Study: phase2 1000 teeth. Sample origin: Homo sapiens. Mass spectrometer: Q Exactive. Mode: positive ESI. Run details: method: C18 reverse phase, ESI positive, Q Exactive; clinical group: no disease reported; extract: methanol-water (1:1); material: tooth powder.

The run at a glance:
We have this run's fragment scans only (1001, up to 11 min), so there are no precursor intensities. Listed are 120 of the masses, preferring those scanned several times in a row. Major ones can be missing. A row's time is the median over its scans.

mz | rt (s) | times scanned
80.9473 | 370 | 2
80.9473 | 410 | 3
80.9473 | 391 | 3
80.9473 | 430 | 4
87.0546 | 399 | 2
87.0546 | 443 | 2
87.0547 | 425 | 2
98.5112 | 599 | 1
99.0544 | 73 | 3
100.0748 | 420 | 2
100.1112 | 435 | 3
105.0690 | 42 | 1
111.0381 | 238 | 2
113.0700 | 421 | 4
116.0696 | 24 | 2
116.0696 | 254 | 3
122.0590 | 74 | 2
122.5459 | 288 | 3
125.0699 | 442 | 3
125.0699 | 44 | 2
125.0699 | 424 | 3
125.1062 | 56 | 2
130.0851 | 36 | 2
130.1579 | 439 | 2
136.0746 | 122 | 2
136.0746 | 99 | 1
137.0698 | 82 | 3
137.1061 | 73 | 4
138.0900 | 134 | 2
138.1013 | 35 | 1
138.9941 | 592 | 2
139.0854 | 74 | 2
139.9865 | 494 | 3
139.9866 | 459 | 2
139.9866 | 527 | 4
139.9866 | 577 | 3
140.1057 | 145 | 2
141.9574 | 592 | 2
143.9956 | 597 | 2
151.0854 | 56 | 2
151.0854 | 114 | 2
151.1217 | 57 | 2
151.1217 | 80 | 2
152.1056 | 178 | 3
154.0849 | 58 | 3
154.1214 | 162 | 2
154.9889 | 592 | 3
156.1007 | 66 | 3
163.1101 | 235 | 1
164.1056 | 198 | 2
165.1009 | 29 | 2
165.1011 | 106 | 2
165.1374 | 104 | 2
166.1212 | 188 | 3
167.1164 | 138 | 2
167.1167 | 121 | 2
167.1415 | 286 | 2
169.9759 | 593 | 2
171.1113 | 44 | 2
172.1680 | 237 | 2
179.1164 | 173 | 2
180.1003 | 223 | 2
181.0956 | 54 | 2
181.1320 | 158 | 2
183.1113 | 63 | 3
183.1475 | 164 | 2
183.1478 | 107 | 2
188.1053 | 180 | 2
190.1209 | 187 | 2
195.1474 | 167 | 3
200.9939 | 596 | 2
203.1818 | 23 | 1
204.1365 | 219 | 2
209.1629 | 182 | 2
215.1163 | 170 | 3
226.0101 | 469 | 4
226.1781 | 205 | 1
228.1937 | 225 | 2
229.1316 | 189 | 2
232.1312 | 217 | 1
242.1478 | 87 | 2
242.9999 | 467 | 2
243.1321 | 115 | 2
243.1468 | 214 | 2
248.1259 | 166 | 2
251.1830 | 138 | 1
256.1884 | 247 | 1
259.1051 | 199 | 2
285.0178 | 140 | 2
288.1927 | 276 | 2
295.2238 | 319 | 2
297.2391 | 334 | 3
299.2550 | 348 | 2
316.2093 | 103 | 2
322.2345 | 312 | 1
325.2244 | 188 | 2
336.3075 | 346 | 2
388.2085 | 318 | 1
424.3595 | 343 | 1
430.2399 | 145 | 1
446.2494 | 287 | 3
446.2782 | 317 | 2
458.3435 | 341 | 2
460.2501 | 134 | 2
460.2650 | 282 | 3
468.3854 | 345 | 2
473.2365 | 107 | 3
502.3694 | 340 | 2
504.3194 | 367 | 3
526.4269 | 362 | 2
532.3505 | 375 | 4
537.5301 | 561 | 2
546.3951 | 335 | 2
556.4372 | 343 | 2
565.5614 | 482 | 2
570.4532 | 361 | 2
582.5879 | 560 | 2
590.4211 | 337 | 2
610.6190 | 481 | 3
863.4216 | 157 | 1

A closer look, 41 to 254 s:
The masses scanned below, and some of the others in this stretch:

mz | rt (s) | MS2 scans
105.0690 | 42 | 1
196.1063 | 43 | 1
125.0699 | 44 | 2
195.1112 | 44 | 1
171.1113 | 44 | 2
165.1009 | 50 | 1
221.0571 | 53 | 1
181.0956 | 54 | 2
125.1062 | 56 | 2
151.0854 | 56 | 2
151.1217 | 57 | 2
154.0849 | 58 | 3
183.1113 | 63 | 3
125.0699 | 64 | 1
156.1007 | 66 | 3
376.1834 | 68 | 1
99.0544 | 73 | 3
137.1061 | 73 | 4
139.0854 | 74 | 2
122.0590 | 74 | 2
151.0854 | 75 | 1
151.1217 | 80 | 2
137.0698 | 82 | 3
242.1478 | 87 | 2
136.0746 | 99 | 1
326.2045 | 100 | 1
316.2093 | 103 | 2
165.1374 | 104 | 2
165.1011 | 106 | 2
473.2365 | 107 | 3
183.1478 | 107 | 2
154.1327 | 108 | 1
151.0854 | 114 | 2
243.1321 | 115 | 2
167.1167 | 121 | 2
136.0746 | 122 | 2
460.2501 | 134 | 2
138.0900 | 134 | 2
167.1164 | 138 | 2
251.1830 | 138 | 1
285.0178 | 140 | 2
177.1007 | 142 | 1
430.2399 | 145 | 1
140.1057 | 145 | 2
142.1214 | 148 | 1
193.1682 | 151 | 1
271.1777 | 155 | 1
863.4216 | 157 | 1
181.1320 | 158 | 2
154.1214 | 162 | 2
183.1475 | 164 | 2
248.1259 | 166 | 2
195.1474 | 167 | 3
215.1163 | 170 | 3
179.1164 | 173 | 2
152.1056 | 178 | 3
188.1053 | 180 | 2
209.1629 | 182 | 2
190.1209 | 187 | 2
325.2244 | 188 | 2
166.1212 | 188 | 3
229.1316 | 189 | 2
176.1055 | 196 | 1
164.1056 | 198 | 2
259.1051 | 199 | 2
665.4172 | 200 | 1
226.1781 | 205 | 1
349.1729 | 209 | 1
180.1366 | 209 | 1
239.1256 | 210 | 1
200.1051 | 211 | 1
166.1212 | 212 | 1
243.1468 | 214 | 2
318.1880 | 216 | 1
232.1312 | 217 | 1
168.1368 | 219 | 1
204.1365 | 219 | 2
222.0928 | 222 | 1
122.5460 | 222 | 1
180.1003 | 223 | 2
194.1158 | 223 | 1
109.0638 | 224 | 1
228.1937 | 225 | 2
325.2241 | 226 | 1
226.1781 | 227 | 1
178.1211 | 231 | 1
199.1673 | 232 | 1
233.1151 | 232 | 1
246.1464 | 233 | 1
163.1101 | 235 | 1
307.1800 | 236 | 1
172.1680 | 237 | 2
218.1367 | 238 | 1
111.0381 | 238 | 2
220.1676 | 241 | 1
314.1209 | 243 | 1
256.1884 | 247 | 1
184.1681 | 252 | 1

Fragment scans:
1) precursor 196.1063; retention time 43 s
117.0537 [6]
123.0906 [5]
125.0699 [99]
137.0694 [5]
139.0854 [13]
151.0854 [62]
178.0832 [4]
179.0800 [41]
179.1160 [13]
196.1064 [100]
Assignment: Ion formula probably C9H14N3O2+. Confidence 0.89.
Assigned peaks:
  123.0906 = C7H11N2+
  125.0699 = C6H9N2O+
  137.0694 = C7H9N2O+
  139.0854 = C7H11N2O+
  151.0854 = C8H11N2O+
  179.0800 = C9H11N2O2+
  196.1064 = C9H14N3O2+ (precursor)

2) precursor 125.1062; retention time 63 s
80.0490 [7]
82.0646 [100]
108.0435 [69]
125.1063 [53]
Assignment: Composition C7H13N2+; not identified further. Confidence 0.99.
Assigned peaks:
  80.0490 = C5H6N+
  82.0646 = C5H8N+
  125.1063 = C7H13N2+ (precursor)

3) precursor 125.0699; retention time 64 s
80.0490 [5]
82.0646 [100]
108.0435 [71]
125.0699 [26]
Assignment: Likely formula C6H8N2O ([M+H]+, ion C6H9N2O+). Confidence 0.93.
Assigned peaks:
  80.0490 = C5H6N+
  82.0646 = C5H8N+
  108.0435 = C6H6NO+
  125.0699 = C6H9N2O+ (precursor)

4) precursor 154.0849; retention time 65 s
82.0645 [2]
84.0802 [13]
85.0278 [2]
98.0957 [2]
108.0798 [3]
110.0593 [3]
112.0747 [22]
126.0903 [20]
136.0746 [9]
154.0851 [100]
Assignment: Composition C8H12NO2+; not identified further. Confidence 0.98.
Assigned peaks:
  82.0645 = C5H8N+
  84.0802 = C5H10N+
  85.0278 = C4H5O2+
  98.0957 = C6H12N+
  108.0798 = C7H10N+
  110.0593 = C6H8NO+
  112.0747 = C6H10NO+
  126.0903 = C7H12NO+
  136.0746 = C8H10NO+
  154.0851 = C8H12NO2+ (precursor)

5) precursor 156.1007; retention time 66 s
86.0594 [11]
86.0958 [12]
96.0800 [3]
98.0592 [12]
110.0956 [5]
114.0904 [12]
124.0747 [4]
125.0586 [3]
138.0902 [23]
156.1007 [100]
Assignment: Likely formula C8H13NO2 ([M+H]+, ion C8H14NO2+). Confidence 0.87.
Assigned peaks:
  86.0594 = C4H8NO+
  86.0958 = C5H12N+
  96.0800 = C6H10N+
  98.0592 = C5H8NO+
  110.0956 = C7H12N+
  114.0904 = C6H12NO+
  124.0747 = C7H10NO+
  125.0586 = C7H9O2+
  138.0902 = C8H12NO+
  156.1007 = C8H14NO2+ (precursor)

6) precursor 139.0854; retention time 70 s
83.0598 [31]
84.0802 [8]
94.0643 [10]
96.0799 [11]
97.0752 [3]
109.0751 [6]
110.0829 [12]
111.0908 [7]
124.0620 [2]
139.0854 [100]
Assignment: Composition C7H11N2O+; not identified further. Confidence 0.99.
Assigned peaks:
  83.0598 = C4H7N2+
  84.0802 = C5H10N+
  94.0643 = C6H8N+
  96.0799 = C6H10N+
  97.0752 = C5H9N2+
  109.0751 = C6H9N2+
  111.0908 = C6H11N2+
  139.0854 = C7H11N2O+ (precursor)

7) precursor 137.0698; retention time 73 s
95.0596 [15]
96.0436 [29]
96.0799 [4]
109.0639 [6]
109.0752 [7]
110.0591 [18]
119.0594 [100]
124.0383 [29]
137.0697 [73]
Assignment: Composition C7H9N2O+; not identified further. Confidence 1.00.
Assigned peaks:
  95.0596 = C5H7N2+
  96.0436 = C5H6NO+
  109.0752 = C6H9N2+
  110.0591 = C6H8NO+
  119.0594 = C7H7N2+
  137.0697 = C7H9N2O+ (precursor)

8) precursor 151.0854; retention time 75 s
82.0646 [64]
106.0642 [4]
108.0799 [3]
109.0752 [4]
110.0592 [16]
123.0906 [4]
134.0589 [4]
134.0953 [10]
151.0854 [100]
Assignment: Composition C8H11N2O+; not identified further. Confidence 1.00.
Assigned peaks:
  82.0646 = C5H8N+
  106.0642 = C7H8N+
  108.0799 = C7H10N+
  109.0752 = C6H9N2+
  110.0592 = C6H8NO+
  123.0906 = C7H11N2+
  134.0589 = C8H8NO+
  151.0854 = C8H11N2O+ (precursor)

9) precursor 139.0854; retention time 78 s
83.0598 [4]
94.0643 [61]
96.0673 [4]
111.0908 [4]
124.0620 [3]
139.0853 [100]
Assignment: Composition C7H11N2O+; not identified further. Confidence 1.00.
Assigned peaks:
  83.0598 = C4H7N2+
  94.0643 = C6H8N+
  111.0908 = C6H11N2+
  139.0853 = C7H11N2O+ (precursor)

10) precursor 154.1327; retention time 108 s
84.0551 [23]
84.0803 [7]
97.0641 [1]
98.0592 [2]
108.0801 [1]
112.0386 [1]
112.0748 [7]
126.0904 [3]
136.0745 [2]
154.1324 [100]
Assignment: Likely formula C8H15N3 ([M+H]+, ion C8H16N3+). Confidence 0.95.
Assigned peaks:
  84.0551 = C3H6N3+
  84.0803 = C5H10N+
  108.0801 = C7H10N+
  154.1324 = C8H16N3+ (precursor)

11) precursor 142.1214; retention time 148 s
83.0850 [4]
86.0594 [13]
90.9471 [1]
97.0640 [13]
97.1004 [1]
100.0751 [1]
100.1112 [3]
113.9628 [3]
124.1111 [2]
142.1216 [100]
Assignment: Likely formula C8H15NO ([M+H]+, ion C8H16NO+). Confidence 0.95.
Assigned peaks:
  83.0850 = C6H11+
  86.0594 = C4H8NO+
  97.0640 = C6H9O+
  97.1004 = C7H13+
  100.0751 = C5H10NO+
  100.1112 = C6H14N+
  124.1111 = C8H14N+
  142.1216 = C8H16NO+ (precursor)

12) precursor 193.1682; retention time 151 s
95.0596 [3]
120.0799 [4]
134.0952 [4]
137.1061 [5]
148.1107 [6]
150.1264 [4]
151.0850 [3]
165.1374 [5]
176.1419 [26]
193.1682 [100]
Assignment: Likely formula C12H20N2 ([M+H]+, ion C12H21N2+). Confidence 0.85.
Assigned peaks:
  95.0596 = C5H7N2+
  120.0799 = C8H10N+
  134.0952 = C9H12N+
  137.1061 = C8H13N2+
  148.1107 = C10H14N+
  150.1264 = C10H16N+
  165.1374 = C10H17N2+
  176.1419 = C12H18N+
  193.1682 = C12H21N2+ (precursor)

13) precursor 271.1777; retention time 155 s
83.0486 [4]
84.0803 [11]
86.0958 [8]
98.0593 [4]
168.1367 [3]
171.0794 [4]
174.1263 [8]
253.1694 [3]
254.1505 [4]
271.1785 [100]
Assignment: Formula only (level 4): C17H22N2O, [M+H]+.
Assigned peaks:
  83.0486 = C5H7O+
  84.0803 = C5H10N+
  86.0958 = C5H12N+
  98.0593 = C5H8NO+
  168.1367 = C10H18NO+
  171.0794 = C12H11O+
  174.1263 = C12H16N+
  271.1785 = C17H23N2O+ (precursor)

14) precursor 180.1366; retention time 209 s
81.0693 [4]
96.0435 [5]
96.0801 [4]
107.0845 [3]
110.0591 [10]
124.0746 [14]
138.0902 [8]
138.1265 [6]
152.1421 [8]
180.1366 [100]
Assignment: Composition C11H18NO+; not identified further. Confidence 0.99.
Assigned peaks:
  81.0693 = C6H9+
  96.0435 = C5H6NO+
  96.0801 = C6H10N+
  107.0845 = C8H11+
  110.0591 = C6H8NO+
  124.0746 = C7H10NO+
  138.0902 = C8H12NO+
  138.1265 = C9H16N+
  152.1421 = C10H18N+
  180.1366 = C11H18NO+ (precursor)

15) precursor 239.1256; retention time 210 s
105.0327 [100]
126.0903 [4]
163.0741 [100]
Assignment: Likely formula C13H18O4 ([M+H]+, ion C13H19O4+). Confidence 0.97. Likely class: Benzene and substituted derivatives.
Assigned peaks:
  105.0327 = C7H5O+
  163.0741 = C10H11O2+

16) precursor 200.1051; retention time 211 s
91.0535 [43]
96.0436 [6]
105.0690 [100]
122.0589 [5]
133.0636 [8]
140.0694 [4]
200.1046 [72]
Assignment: Composition C13H14NO+; not identified further. Confidence 1.00.
Assigned peaks:
  91.0535 = C7H7+
  96.0436 = C5H6NO+
  105.0690 = C8H9+
  122.0589 = C7H8NO+
  133.0636 = C9H9O+
  200.1046 = C13H14NO+ (precursor)

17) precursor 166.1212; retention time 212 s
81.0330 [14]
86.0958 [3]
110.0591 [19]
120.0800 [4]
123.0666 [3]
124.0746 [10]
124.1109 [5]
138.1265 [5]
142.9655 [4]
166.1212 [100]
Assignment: Composition C10H16NO+; not identified further. Confidence 0.94.
Assigned peaks:
  81.0330 = C5H5O+
  86.0958 = C5H12N+
  110.0591 = C6H8NO+
  120.0800 = C8H10N+
  123.0666 = C7H9NO+•
  124.0746 = C7H10NO+
  124.1109 = C8H14N+
  138.1265 = C9H16N+
  166.1212 = C10H16NO+ (precursor)

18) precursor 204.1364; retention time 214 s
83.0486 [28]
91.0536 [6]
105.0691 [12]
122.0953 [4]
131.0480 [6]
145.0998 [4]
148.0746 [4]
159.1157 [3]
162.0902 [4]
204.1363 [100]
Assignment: Likely formula C13H17NO ([M+H]+, ion C13H18NO+). Confidence 0.75.
Assigned peaks:
  83.0486 = C5H7O+
  91.0536 = C7H7+
  105.0691 = C8H9+
  122.0953 = C8H12N+
  131.0480 = C9H7O+
  145.0998 = C11H13+
  148.0746 = C9H10NO+
  159.1157 = C12H15+
  162.0902 = C10H12NO+
  204.1363 = C13H18NO+ (precursor)

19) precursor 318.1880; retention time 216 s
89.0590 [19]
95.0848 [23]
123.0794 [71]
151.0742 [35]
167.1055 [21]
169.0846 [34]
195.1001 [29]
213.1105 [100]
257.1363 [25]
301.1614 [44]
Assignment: Likely formula C15H24O6 ([M+NH4]+, ion C15H28NO6+). Confidence 0.86.
Assigned peaks:
  89.0590 = C4H9O2+
  95.0848 = C7H11+
  123.0794 = C8H11O+
  151.0742 = C9H11O2+
  167.1055 = C10H15O2+
  169.0846 = C9H13O3+
  213.1105 = C11H17O4+
  257.1363 = C13H21O5+
  301.1614 = C15H25O6+

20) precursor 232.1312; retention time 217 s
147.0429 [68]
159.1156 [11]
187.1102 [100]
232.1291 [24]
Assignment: Composition C14H18NO2+; not identified further. Confidence 1.00.
Assigned peaks:
  147.0429 = C9H7O2+
  159.1156 = C12H15+
  187.1102 = C13H15O+
  232.1291 = C14H18NO2+ (precursor)

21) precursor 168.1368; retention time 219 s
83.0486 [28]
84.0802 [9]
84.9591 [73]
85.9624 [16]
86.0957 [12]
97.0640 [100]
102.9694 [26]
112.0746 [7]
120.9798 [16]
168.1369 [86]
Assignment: Composition C10H18NO+; not identified further. Another ion of the same compound would help confirm this. Confidence 0.91.
Assigned peaks:
  83.0486 = C5H7O+
  84.0802 = C5H10N+
  86.0957 = C5H12N+
  97.0640 = C6H9O+
  112.0746 = C6H10NO+
  168.1369 = C10H18NO+ (precursor)

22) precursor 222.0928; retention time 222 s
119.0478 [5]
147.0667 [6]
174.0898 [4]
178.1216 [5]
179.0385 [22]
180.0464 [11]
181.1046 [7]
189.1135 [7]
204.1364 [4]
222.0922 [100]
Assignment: Likely formula C12H15NOS ([M+H]+, ion C12H16NOS+). Confidence 0.94.
Assigned peaks:
  119.0478 = C8H7O+
  147.0667 = C9H9NO+•
  174.0898 = C11H12NO+
  178.1216 = C11H16NO+
  179.0385 = C9H9NOS+•
  180.0464 = C9H10NOS+
  189.1135 = C12H15NO+•
  222.0922 = C12H16NOS+ (precursor)

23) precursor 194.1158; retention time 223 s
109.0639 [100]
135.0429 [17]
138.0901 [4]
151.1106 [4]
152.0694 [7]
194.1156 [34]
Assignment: Composition C11H16NO2+; not identified further. Confidence 0.99.
Assigned peaks:
  109.0639 = C7H9O+
  135.0429 = C8H7O2+
  138.0901 = C8H12NO+
  151.1106 = C10H15O+
  152.0694 = C8H10NO2+
  194.1156 = C11H16NO2+ (precursor)

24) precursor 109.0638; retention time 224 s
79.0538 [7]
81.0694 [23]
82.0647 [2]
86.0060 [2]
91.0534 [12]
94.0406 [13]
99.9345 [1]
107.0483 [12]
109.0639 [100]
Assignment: Composition C7H9O+; not identified further. Confidence 1.00.
Assigned peaks:
  79.0538 = C6H7+
  81.0694 = C6H9+
  91.0534 = C7H7+
  94.0406 = C6H6O+•
  109.0639 = C7H9O+ (precursor)

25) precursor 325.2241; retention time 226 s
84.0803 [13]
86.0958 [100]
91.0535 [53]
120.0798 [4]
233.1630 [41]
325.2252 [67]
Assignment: Denatonium, CC[N+](CC)(CC(=O)Nc1c(C)cccc1C)Cc1ccccc1; C21H29N2O, [M]+. No standard was run. Confidence 0.90.
Structure candidates for C21H29N2O [M]+, most likely first:
  0.90 Denatonium, CC[N+](CC)(CC(=O)Nc1c(C)cccc1C)Cc1ccccc1
  0.10 not listed
Assigned peaks:
  84.0803 = C5H10N+
  86.0958 = C5H12N+
  91.0535 = C7H7+ benzyl/tropylium
  120.0798 = C8H10N+ (*Nc1c(C)cccc1C)
  233.1630 = C14H21N2O+
  325.2252 = C21H29N2O+ (precursor)

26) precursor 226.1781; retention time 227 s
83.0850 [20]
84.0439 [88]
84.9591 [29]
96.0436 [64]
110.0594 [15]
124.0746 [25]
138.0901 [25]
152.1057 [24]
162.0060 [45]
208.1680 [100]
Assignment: Likely formula C13H23NO2 ([M+H]+, ion C13H24NO2+). Confidence 0.93.
Assigned peaks:
  83.0850 = C6H11+
  84.0439 = C4H6NO+
  96.0436 = C5H6NO+
  110.0594 = C6H8NO+
  124.0746 = C7H10NO+
  138.0901 = C8H12NO+
  152.1057 = C9H14NO+
  208.1680 = C13H22NO+

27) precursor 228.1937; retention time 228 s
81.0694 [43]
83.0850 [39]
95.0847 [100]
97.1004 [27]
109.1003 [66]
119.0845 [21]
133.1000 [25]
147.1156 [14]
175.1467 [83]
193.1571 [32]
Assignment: Composition C13H26NO2+; not identified further. Confidence 1.00. Likely class: Fatty Acyls.
Assigned peaks:
  81.0694 = C6H9+
  83.0850 = C6H11+
  95.0847 = C7H11+
  97.1004 = C7H13+
  109.1003 = C8H13+
  119.0845 = C9H11+
  133.1000 = C10H13+
  147.1156 = C11H15+
  175.1467 = C13H19+
  193.1571 = C13H21O+

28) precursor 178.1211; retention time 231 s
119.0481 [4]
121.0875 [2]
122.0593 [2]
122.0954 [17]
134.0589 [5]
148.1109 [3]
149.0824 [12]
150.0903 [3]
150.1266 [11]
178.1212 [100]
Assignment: [M+H]+ of 4-(Diethylamino)benzaldehyde (C11H15NO); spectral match. CCN(CC)c1ccc(C=O)cc1.
Assigned peaks:
  121.0875 = C8H11N+•
  122.0954 = C8H12N+
  134.0589 = C8H8NO+
  148.1109 = C10H14N+
  149.0824 = C9H11NO+•
  150.0903 = C9H12NO+
  150.1266 = C10H16N+
  178.1212 = C11H16NO+ (precursor)

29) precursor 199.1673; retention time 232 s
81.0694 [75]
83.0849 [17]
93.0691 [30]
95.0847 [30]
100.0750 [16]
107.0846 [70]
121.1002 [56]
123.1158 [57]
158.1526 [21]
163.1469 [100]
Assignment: Composition C12H23O2+; not identified further. Confidence 1.00.
Assigned peaks:
  81.0694 = C6H9+
  83.0849 = C6H11+
  93.0691 = C7H9+
  95.0847 = C7H11+
  107.0846 = C8H11+
  121.1002 = C9H13+
  123.1158 = C9H15+
  163.1469 = C12H19+

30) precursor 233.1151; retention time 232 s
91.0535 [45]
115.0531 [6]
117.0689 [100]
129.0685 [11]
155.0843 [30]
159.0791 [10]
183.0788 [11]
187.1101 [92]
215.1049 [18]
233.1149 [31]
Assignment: Dihydrokavain, C14H16O3, [M+H]+, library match (level 2). SMILES COC1=CC(=O)OC(CCc2ccccc2)C1.
Assigned peaks:
  91.0535 = C7H7+ benzyl/tropylium
  115.0531 = C9H7+
  117.0689 = C9H9+
  129.0685 = C10H9+
  155.0843 = C12H11+
  159.0791 = C11H11O+
  183.0788 = C13H11O+
  187.1101 = C13H15O+
  215.1049 = C14H15O2+
  233.1149 = C14H17O3+ (precursor)

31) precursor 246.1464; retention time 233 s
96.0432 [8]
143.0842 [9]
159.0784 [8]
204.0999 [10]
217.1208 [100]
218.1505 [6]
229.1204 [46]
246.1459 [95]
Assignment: Composition C15H20NO2+; not identified further. Confidence 0.99.
Assigned peaks:
  96.0432 = C5H6NO+
  143.0842 = C11H11+
  159.0784 = C11H11O+
  204.0999 = C12H14NO2+
  217.1208 = C14H17O2+
  229.1204 = C15H17O2+
  246.1459 = C15H20NO2+ (precursor)

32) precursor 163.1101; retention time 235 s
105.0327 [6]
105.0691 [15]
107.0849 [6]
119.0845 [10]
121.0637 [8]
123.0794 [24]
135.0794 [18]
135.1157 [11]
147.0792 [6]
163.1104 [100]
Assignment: Composition C11H15O+; not identified further. Confidence 1.00.
Assigned peaks:
  105.0327 = C7H5O+
  105.0691 = C8H9+
  107.0849 = C8H11+
  119.0845 = C9H11+
  121.0637 = C8H9O+
  123.0794 = C8H11O+
  135.0794 = C9H11O+
  135.1157 = C10H15+
  147.0792 = C10H11O+
  163.1104 = C11H15O+ (precursor)

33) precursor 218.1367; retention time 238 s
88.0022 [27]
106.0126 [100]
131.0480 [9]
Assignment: Composition C10H20NO4+; not identified further. Confidence 0.99.
Assigned peaks:
  88.0022 = C2H2NO3+
  106.0126 = C2H4NO4+

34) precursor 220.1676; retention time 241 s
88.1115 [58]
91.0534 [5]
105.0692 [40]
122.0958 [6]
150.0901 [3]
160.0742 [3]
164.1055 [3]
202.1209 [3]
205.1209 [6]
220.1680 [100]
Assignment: Likely formula C14H21NO ([M+H]+, ion C14H22NO+). Confidence 0.97.
Assigned peaks:
  88.1115 = C5H14N+
  91.0534 = C7H7+
  105.0692 = C8H9+
  122.0958 = C8H12N+
  150.0901 = C9H12NO+
  164.1055 = C10H14NO+
  220.1680 = C14H22NO+ (precursor)

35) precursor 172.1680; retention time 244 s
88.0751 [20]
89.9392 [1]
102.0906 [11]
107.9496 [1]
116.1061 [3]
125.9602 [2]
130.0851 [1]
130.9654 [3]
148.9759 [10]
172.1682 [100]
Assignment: Likely formula C10H21NO ([M+H]+, ion C10H22NO+). Confidence 0.99.
Structure candidates for C10H21NO [M+H]+, most likely first:
  0.12 Decanamide, CCCCCCCCCC(N)=O
  0.07 N,N-Dimethyloctanamide, CCCCCCCC(=O)N(C)C
  0.81 not listed
Assigned peaks:
  88.0751 = C4H10NO+
  102.0906 = C5H12NO+
  116.1061 = C6H14NO+
  172.1682 = C10H22NO+ (precursor)

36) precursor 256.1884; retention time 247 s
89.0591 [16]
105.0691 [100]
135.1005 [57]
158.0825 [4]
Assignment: Likely formula C14H22O3 ([M+NH4]+, ion C14H26NO3+). Confidence 0.93. Likely class: Benzene and substituted derivatives.
Structure candidates for C14H22O3 [M+NH4]+, most likely first:
  0.15 CCOCCOCCOC(C)c1ccccc1 (in silico)
  0.85 not listed
Assigned peaks:
  105.0691 = C8H9+
  135.1005 = C6H15O3+

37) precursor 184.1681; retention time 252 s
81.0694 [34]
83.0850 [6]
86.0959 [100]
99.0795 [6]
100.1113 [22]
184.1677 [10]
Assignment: Likely formula C11H21NO ([M+H]+, ion C11H22NO+). Confidence 0.81.
Assigned peaks:
  81.0694 = C6H9+
  83.0850 = C6H11+
  86.0959 = C5H12N+
  99.0795 = C6H11O+
  100.1113 = C6H14N+
  184.1677 = C11H22NO+ (precursor)

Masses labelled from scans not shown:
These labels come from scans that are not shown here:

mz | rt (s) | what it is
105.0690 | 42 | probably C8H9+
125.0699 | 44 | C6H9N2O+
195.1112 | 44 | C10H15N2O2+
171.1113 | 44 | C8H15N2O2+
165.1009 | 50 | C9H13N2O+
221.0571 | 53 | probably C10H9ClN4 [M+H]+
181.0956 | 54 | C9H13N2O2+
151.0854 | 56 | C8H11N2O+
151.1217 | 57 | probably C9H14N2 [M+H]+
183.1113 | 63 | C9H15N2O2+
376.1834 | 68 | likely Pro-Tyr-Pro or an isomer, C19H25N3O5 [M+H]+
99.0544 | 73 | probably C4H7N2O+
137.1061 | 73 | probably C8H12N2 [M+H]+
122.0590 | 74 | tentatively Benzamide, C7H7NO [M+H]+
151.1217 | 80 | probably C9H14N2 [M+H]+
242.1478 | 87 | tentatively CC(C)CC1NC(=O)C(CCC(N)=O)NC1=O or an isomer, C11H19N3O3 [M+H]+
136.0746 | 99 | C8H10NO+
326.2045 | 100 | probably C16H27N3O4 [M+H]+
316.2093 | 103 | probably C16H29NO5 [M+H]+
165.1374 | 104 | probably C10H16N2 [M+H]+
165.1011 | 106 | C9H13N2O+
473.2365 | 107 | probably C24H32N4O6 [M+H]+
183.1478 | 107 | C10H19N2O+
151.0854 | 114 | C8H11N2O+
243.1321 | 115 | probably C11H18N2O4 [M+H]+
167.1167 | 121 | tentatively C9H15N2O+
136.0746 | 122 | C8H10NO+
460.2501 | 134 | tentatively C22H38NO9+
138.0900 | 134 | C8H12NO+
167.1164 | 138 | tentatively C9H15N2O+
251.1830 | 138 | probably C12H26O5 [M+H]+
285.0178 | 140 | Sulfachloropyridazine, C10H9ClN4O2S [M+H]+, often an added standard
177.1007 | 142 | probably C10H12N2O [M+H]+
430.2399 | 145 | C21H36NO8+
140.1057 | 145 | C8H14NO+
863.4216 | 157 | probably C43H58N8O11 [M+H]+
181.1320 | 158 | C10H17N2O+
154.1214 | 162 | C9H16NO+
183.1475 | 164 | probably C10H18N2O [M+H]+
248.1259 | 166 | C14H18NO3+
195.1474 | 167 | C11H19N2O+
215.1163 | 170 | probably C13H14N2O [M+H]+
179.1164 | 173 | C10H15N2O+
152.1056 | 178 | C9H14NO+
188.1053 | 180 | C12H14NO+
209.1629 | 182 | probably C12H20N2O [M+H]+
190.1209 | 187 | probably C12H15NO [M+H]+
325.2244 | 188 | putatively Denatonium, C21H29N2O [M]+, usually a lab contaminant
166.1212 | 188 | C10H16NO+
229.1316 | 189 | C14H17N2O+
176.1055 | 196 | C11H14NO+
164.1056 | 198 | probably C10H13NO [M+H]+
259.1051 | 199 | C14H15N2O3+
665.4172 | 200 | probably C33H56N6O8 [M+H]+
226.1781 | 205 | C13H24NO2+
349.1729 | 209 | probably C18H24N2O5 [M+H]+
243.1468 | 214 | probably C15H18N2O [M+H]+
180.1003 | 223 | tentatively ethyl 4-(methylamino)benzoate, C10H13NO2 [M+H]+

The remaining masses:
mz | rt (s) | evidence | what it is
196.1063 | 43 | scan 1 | tentatively C9H14N3O2+
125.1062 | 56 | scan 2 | C7H13N2+
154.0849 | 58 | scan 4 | C8H12NO2+
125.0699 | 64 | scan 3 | probably C6H8N2O [M+H]+
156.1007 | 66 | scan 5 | probably C8H13NO2 [M+H]+
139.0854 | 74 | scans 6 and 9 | C7H11N2O+
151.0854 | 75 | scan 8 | C8H11N2O+
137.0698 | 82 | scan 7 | C7H9N2O+
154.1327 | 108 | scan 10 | probably C8H15N3 [M+H]+
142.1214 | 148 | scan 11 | probably C8H15NO [M+H]+
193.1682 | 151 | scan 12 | probably C12H20N2 [M+H]+
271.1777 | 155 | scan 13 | probably C17H22N2O [M+H]+
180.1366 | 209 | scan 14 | C11H18NO+
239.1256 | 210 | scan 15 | probably C13H18O4 [M+H]+
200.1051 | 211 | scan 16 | C13H14NO+
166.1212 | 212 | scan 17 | C10H16NO+
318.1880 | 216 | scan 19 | probably C15H24O6 [M+NH4]+
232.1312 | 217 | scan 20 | C14H18NO2+
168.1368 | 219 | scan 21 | probably C10H18NO+
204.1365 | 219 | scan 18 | probably C13H17NO [M+H]+
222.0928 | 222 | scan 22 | probably C12H15NOS [M+H]+
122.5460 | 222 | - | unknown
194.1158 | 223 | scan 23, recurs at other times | C11H16NO2+ (perhaps background, or a peak's tail)
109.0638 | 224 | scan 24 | C7H9O+
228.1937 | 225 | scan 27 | C13H26NO2+
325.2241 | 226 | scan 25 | Denatonium, C21H29N2O [M]+, usually a lab contaminant
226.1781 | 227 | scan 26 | probably C13H23NO2 [M+H]+
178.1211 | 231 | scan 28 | putatively 4-(Diethylamino)benzaldehyde, C11H15NO [M+H]+
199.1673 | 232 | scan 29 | C12H23O2+
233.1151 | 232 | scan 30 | putatively Dihydrokavain, C14H16O3 [M+H]+
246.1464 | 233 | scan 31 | C15H20NO2+
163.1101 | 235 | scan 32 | C11H15O+
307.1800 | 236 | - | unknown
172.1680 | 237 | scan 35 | probably C10H21NO [M+H]+
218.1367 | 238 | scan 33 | C10H20NO4+
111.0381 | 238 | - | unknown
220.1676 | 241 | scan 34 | probably C14H21NO [M+H]+
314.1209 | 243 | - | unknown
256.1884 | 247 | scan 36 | probably C14H22O3 [M+NH4]+
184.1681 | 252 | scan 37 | probably C11H21NO [M+H]+